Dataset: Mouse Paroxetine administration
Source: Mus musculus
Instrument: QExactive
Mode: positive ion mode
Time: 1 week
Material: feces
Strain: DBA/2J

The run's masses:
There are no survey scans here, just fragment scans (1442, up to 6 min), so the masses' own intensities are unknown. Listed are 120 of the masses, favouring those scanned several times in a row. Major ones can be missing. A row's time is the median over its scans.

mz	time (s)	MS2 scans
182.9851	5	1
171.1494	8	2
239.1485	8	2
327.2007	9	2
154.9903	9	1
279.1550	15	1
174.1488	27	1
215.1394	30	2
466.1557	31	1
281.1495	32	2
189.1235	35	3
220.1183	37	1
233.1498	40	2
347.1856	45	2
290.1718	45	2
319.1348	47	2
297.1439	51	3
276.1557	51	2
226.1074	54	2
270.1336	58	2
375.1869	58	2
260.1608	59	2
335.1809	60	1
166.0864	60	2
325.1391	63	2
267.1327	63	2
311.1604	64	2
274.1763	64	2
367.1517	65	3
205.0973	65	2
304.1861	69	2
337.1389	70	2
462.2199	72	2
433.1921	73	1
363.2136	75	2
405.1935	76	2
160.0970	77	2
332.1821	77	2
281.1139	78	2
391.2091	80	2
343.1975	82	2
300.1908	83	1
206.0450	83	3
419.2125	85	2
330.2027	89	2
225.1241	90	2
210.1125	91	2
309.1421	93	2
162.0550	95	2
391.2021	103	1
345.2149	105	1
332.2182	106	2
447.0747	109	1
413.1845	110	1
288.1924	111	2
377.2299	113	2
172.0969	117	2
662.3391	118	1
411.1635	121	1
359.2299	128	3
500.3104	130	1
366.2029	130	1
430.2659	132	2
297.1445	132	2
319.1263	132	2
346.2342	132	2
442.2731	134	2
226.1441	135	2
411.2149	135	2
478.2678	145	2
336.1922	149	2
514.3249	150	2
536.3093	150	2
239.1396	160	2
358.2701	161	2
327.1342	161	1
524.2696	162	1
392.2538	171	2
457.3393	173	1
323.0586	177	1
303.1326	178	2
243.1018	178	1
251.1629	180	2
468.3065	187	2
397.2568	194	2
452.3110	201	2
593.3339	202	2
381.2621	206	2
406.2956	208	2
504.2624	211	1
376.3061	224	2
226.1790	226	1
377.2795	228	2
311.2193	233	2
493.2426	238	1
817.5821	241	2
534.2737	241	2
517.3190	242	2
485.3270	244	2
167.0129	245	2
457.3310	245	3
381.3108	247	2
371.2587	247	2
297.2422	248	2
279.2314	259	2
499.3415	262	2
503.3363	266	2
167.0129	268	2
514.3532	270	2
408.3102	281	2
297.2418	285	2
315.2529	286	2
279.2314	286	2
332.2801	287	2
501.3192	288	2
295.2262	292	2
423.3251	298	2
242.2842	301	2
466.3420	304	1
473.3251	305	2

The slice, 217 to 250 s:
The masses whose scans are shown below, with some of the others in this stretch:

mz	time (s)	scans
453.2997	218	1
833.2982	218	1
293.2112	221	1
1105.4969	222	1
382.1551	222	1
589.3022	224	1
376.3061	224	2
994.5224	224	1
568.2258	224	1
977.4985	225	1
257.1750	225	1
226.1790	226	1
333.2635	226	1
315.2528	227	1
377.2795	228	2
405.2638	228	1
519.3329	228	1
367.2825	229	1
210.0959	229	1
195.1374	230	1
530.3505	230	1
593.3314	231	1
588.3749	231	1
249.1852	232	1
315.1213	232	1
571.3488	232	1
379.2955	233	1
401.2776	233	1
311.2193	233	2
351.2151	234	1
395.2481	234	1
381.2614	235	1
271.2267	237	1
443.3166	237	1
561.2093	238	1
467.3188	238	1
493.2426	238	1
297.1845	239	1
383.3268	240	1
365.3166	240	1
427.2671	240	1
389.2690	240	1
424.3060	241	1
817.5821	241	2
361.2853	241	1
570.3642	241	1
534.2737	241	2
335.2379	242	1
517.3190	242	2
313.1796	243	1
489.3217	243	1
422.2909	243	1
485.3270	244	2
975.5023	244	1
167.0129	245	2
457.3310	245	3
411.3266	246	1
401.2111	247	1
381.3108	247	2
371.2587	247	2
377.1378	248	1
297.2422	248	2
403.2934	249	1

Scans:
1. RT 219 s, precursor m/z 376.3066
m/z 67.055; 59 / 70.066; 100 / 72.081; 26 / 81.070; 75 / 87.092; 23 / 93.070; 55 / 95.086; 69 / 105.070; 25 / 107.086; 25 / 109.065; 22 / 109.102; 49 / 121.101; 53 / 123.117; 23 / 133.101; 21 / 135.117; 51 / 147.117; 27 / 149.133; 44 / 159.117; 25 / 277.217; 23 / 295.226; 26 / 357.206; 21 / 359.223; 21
Fragment formulas: 95.086 C7H11+, 81.070 C6H9+, 67.055 C5H7+. Ion formula probably C20H42NO5+.

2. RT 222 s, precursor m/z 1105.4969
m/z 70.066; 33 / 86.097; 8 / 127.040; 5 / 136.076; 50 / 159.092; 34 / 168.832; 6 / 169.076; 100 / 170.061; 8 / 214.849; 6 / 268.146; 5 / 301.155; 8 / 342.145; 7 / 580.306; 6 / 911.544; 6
Small ions: 159.092 C10H11N2+, 136.076 C8H10NO+, 127.040 C6H7O3+, 86.097 C5H12N+, 70.066 C4H8N+. Often a marker: 159.092 (tryptophan immonium), 136.076 (tyrosine immonium), 70.066 (proline immonium); isomers are possible.

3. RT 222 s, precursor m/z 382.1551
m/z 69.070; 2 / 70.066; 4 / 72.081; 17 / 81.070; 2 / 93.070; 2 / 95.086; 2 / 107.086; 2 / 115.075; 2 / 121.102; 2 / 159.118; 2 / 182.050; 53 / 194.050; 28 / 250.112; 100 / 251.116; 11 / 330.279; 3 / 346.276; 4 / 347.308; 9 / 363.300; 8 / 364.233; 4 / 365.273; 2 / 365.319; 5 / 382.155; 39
Fragment formulas: 194.050 C7H8N5S+, 182.050 C6H8N5S+, 72.081 C4H10N+, 70.066 C4H8N+. Likely CSc1nc(NCC=C(C)C)c2ncn(C3OC(CO)C(O)C3O)c2n1 (C16H23N5O4S, [M+H]+). Class: Purine nucleosides.
Structure candidates for C16H23N5O4S [M+H]+, most likely first: CSc1nc(NCC=C(C)C)c2ncn(C3OC(CO)C(O)C3O)c2n1, p=72% | not listed, p=28%

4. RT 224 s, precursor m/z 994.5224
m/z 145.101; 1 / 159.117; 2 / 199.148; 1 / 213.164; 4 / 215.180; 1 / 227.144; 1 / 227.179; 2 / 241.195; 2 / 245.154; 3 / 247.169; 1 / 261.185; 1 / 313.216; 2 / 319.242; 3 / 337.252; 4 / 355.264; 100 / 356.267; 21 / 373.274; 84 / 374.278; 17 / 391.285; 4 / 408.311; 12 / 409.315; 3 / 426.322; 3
The ion is C48H84NO16S2+. Another ion of the same compound would help confirm this.

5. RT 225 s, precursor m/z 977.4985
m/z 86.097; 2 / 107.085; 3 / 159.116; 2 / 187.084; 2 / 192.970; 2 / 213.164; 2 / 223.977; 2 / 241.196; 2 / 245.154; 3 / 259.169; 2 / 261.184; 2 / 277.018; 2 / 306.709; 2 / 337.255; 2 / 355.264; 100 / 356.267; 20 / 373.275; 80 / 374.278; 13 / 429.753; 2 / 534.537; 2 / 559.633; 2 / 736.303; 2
The ion is C48H81O16S2+. Class: Steroids and steroid derivatives.
Structure candidates for C24H40O8S [2M+H]+, most likely first: Cholic acid 3-sulfate, CC(CCC(=O)O)C1CCC2C3C(O)CC4CC(OS(=O)(=O)O)CCC4(C)C3CC(O)C12C, p=13% | not listed, p=87%

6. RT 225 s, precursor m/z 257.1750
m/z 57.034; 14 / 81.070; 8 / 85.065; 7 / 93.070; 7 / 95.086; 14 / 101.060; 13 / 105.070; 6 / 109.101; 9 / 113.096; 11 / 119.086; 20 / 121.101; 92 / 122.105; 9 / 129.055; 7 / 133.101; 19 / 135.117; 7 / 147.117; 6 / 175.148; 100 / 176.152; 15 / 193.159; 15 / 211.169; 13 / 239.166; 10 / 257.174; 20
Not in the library, but it fragments like Dodecanedioic acid (O=C(O)CCCCCCCCCCC(=O)O) offset by +26.0157 = +C2H2. Formula C14H24O4, [M+H]+. The formula is firmer than the structure.

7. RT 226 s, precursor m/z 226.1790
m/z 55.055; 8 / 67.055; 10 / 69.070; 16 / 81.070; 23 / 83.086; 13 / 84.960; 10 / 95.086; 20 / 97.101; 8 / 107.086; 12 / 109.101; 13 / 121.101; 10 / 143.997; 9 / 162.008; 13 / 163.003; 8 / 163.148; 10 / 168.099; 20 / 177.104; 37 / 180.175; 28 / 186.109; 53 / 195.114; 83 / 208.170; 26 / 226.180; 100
Ion formula probably C13H24NO2+.

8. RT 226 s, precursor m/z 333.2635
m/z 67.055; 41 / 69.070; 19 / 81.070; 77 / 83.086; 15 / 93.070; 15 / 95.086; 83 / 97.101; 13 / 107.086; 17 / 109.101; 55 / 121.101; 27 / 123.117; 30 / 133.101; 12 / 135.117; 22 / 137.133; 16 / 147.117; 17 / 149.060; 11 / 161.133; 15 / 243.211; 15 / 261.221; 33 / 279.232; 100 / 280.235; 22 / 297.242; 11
Likely formula C18H36O5 ([M+H]+, ion C18H37O5+). Class: Fatty Acyls.
Structure candidates for C18H36O5 [M+H]+, most likely first: CCCCCC(O)C(O)CC(O)CCCCCCCCC(=O)O (in silico), p=5% | 9,10,13-trihydroxystearic acid, CCCCCC(O)CCC(O)C(O)CCCCCCCC(=O)O, p=4% | 9,12,13-trihydroxyoctadecanoic acid, CCCCCC(O)C(O)CCC(O)CCCCCCCC(=O)O (in silico), p=3% | not listed, p=88%

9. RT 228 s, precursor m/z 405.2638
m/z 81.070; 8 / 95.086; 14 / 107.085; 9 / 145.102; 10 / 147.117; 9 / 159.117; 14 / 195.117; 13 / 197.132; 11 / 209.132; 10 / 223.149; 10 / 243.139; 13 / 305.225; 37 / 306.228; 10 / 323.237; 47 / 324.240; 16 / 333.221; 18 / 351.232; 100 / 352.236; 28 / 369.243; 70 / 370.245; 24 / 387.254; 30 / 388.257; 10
Assigned ions: 369.243 C24H33O3+, 351.232 C24H31O2+, 323.237 C23H31O+. Level 2: 3a-7,12-diketo-cholanic-acid | C24H36O5 | [M+H]+ | C(C)(CCC(=O)O)C1CCC2C3C(=O)CC4CC(O)CCC4(C)C3CC(=O)C12C. Class: Lipids and lipid-like molecules > Steroids and steroid derivatives.

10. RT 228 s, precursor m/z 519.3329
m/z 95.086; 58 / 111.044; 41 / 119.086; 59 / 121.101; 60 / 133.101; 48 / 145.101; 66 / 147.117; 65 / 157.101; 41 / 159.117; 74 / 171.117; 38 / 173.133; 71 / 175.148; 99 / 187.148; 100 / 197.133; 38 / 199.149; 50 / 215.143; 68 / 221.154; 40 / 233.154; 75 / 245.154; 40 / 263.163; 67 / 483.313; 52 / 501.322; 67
Peaks explained: 233.154 C15H21O2+, 187.148 C14H19+, 175.148 C13H19+, 159.117 C12H15+. Ion formula probably C30H47O7+.

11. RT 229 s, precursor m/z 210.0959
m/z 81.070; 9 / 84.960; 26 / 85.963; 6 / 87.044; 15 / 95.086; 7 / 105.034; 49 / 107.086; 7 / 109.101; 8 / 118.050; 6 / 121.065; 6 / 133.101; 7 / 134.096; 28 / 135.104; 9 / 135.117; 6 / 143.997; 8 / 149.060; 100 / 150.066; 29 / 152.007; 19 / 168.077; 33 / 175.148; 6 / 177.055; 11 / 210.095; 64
Small ions: 134.096 C9H12N+, 109.101 C8H13+, 95.086 C7H11+, 87.044 C4H7O2+, 81.070 C6H9+.

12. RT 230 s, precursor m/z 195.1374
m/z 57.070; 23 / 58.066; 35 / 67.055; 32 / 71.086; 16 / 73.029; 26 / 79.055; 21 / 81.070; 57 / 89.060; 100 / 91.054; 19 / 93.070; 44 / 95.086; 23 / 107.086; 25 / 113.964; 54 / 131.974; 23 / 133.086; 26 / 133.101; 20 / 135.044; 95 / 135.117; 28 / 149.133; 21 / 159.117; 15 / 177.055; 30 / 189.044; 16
Peaks explained: 135.117 C10H15+, 107.086 C8H11+, 93.070 C7H9+, 81.070 C6H9+, 73.029 C3H5O2+, 67.055 C5H7+. The ion is C12H19O2+.

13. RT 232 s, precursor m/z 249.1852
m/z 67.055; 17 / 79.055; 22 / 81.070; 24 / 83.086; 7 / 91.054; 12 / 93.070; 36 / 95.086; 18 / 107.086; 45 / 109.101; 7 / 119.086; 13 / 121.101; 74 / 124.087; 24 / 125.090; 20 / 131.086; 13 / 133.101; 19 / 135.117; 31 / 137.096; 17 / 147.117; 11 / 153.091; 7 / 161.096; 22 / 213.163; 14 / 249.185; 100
The ion is C16H25O2+.

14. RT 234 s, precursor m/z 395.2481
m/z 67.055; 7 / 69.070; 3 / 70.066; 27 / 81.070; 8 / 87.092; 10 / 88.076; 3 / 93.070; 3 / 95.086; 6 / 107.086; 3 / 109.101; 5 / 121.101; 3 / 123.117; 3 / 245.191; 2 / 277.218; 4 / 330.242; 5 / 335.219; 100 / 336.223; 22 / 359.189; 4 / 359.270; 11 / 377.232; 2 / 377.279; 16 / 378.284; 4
Precursor loses HCl to 359.270. Small ions: 95.086 C7H11+, 87.092 C4H11N2+, 81.070 C6H9+, 70.066 C4H8N+, 67.055 C5H7+. Often a marker: 70.066 (proline immonium); isomers are possible.

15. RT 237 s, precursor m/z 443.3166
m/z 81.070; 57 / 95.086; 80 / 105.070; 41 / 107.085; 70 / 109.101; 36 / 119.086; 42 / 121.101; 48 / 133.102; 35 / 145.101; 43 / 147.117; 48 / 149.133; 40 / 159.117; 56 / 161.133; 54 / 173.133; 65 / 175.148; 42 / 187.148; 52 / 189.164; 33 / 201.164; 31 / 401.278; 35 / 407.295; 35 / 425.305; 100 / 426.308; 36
The ion is C28H43O4+.

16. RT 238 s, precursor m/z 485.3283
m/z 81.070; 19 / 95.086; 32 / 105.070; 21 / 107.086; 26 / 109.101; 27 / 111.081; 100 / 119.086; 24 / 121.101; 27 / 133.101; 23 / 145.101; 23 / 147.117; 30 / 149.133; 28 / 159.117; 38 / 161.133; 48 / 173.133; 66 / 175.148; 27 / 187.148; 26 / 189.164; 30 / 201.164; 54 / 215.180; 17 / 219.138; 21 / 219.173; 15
Assigned ions: 201.164 C15H21+, 173.133 C13H17+, 161.133 C12H17+, 159.117 C12H15+, 111.081 C7H11O+, 95.086 C7H11+. Likely formula C30H44O5 ([M+H]+, ion C30H45O5+). Class: Prenol lipids.

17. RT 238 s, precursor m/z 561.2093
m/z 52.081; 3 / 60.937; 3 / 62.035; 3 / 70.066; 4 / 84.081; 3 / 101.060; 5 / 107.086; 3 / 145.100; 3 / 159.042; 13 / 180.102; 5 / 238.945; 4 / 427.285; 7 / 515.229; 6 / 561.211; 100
Small ions: 145.100 C11H13+, 107.086 C8H11+, 84.081 C5H10N+, 70.066 C4H8N+. Often a marker: 84.081 (lysine or pipecolate immonium), 70.066 (proline immonium); isomers are possible.

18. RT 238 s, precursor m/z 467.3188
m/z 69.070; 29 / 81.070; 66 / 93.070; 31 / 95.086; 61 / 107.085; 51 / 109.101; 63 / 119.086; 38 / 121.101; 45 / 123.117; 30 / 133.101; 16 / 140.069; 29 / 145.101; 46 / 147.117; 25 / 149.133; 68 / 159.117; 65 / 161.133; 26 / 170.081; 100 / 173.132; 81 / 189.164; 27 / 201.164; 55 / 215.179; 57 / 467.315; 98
Assigned ions: 173.132 C13H17+, 149.133 C11H17+. The ion is C30H43O4+.

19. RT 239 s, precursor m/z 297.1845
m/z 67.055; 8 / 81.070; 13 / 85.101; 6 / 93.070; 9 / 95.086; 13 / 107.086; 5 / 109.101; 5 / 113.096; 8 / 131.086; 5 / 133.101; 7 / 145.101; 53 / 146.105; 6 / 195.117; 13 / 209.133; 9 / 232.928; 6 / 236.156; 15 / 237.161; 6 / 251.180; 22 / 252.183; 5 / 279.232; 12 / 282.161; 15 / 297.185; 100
The ion is C20H25O2+. Class: Prenol lipids.

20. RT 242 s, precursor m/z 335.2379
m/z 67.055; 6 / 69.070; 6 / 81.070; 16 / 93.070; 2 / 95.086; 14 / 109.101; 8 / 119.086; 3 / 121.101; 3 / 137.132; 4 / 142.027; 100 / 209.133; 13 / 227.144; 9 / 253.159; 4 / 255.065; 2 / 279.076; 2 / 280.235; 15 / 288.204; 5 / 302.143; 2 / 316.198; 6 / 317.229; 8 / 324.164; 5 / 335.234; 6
Ion formula probably C24H31O+. Another ion of the same compound would help confirm this. Some main peaks are unassigned, so the spectrum may be mixed.

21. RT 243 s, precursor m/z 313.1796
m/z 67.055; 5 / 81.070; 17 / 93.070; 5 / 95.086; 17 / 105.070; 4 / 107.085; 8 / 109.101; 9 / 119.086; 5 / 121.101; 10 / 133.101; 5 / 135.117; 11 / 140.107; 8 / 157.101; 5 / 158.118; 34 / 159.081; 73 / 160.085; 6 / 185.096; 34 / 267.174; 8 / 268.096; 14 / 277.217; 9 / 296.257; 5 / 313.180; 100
Likely formula C20H24O3 ([M+H]+, ion C20H25O3+).
Structure candidates, most likely first: Cc1c2c(cc3occc13)C1(C)CCCC(C)(C(=O)O)C1CC2 as [M+H]+, p=10% | C=C(CO)c1ccc2c(c1)C(O)CC1C(C)(C(=O)O)CCCC21C as [M+H-H2O]+, p=3% | not listed, p=87%

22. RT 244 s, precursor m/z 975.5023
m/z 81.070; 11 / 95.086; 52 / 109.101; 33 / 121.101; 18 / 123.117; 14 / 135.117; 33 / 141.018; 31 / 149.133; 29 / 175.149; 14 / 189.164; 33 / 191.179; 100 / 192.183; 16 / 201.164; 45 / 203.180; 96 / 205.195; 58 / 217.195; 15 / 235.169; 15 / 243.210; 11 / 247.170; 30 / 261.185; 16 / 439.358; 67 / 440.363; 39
[M+NH4]+ of C47H72O20; probably Betavulgaroside III, CC1(C)CCC2(C(=O)OC3OC(CO)C(O)C(O)C3O)CCC3(C)C(=CCC4C5(C)CCC(OC6OC(C(=O)O)C(O)C(OC(OCC(=O)O)C(O)C(=O)O)C6O)C(C)(C)C5CCC43C)C2C1 or a near isomer. What was isolated is the M+1 isotope of that ion.

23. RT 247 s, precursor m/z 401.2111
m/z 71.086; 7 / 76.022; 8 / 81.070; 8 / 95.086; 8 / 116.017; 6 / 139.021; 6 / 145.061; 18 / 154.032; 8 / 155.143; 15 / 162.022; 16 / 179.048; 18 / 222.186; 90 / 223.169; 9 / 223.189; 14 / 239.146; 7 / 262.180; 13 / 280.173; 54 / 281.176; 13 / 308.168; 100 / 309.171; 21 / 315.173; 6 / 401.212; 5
Likely formula C19H32N2O5S ([M+H]+, ion C19H33N2O5S+). Class: Carboxylic acids and derivatives.

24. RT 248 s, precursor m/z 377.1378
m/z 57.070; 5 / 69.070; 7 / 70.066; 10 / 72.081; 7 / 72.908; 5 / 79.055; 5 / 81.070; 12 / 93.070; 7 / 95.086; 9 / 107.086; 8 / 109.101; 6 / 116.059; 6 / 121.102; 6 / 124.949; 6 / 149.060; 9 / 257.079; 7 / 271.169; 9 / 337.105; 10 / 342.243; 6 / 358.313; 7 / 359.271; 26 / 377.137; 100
Small ions: 107.086 C8H11+, 95.086 C7H11+, 93.070 C7H9+, 81.070 C6H9+, 70.066 C4H8N+. Often a marker: 70.066 (proline immonium); isomers are possible.

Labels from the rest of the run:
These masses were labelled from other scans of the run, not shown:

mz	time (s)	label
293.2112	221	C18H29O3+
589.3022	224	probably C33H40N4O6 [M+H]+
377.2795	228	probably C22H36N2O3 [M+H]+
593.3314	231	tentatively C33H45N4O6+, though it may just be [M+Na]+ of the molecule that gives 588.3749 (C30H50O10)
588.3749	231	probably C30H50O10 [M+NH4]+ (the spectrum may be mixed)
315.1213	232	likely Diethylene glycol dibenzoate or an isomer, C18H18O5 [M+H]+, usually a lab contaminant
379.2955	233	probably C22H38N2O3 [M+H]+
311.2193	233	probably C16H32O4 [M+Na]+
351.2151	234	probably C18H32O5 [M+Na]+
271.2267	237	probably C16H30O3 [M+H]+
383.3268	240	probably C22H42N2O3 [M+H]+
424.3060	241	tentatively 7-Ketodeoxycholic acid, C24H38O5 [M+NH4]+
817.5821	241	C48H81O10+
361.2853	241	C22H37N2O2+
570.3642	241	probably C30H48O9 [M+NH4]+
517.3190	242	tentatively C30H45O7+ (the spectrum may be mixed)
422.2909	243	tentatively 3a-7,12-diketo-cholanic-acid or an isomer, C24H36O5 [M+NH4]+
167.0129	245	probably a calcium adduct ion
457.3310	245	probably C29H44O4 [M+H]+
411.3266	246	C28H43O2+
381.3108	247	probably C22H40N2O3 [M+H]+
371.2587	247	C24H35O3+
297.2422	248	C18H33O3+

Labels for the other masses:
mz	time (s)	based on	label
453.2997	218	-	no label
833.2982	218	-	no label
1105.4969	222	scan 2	no label
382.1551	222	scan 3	likely CSc1nc(NCC=C(C)C)c2ncn(C3OC(CO)C(O)C3O)c2n1, C16H23N5O4S [M+H]+
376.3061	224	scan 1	tentatively C20H42NO5+
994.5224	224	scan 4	probably C48H84NO16S2+
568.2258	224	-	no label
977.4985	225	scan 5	C48H81O16S2+
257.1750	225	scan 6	probably C14H24O4 [M+H]+
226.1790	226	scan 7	tentatively C13H24NO2+
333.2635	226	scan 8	probably C18H36O5 [M+H]+
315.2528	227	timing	probably [M+H-H2O]+ of the molecule that gives 333.2635 (C18H36O5)
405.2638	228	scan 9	putatively 3a-7,12-diketo-cholanic-acid, C24H36O5 [M+H]+
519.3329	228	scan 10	tentatively C30H47O7+
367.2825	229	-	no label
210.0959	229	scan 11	no label
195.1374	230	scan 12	C12H19O2+
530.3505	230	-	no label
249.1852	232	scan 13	C16H25O2+
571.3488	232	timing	probably [M+H]+ of the molecule that gives 588.3749 (C30H50O10)
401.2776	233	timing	probably [M+Na]+ of the molecule that gives 379.2955 (C22H38N2O3)
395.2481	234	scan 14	no label
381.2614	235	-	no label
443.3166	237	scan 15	C28H43O4+
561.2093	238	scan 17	no label
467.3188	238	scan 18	C30H43O4+
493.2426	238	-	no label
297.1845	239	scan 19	C20H25O2+
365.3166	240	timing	probably [M+H-H2O]+ of the molecule that gives 383.3268 (C22H42N2O3)
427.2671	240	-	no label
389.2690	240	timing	probably [M+H-H2O]+ of the molecule that gives 424.3060 (tentatively 7-Ketodeoxycholic acid)
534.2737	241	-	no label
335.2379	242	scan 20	tentatively C24H31O+ (the spectrum may be mixed)
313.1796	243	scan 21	probably C20H24O3 [M+H]+
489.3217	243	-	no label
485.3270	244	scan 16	probably C30H44O5 [M+H]+
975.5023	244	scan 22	perhaps an isotope peak of C47H76NO20+
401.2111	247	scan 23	probably C19H32N2O5S [M+H]+
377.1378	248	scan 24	no label
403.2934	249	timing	probably [M+Na]+ of the molecule that gives 381.3108 (C22H40N2O3)

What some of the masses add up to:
- At 226 s, 2 masses probably come from one molecule, C18H36O5: 333.2635 [M+H]+ and 315.2528 [M+H-H2O]+.
- At 231 s, 2 masses probably come from one molecule, C30H50O10: 588.3749 [M+NH4]+ and 571.3488 [M+H]+.
- At 233 s, 2 masses probably come from one molecule, C22H38N2O3: 379.2955 [M+H]+ and 401.2776 [M+Na]+.
- At 240 s, 2 masses probably come from one molecule, C22H42N2O3: 383.3268 [M+H]+ and 365.3166 [M+H-H2O]+.
- At 241 s, 2 masses probably come from one molecule, tentatively 7-Ketodeoxycholic acid (C24H38O5): 424.3060 [M+NH4]+ and 389.2690 [M+H-H2O]+.
- At 247 s, 2 masses probably come from one molecule, C22H40N2O3: 381.3108 [M+H]+ and 403.2934 [M+Na]+.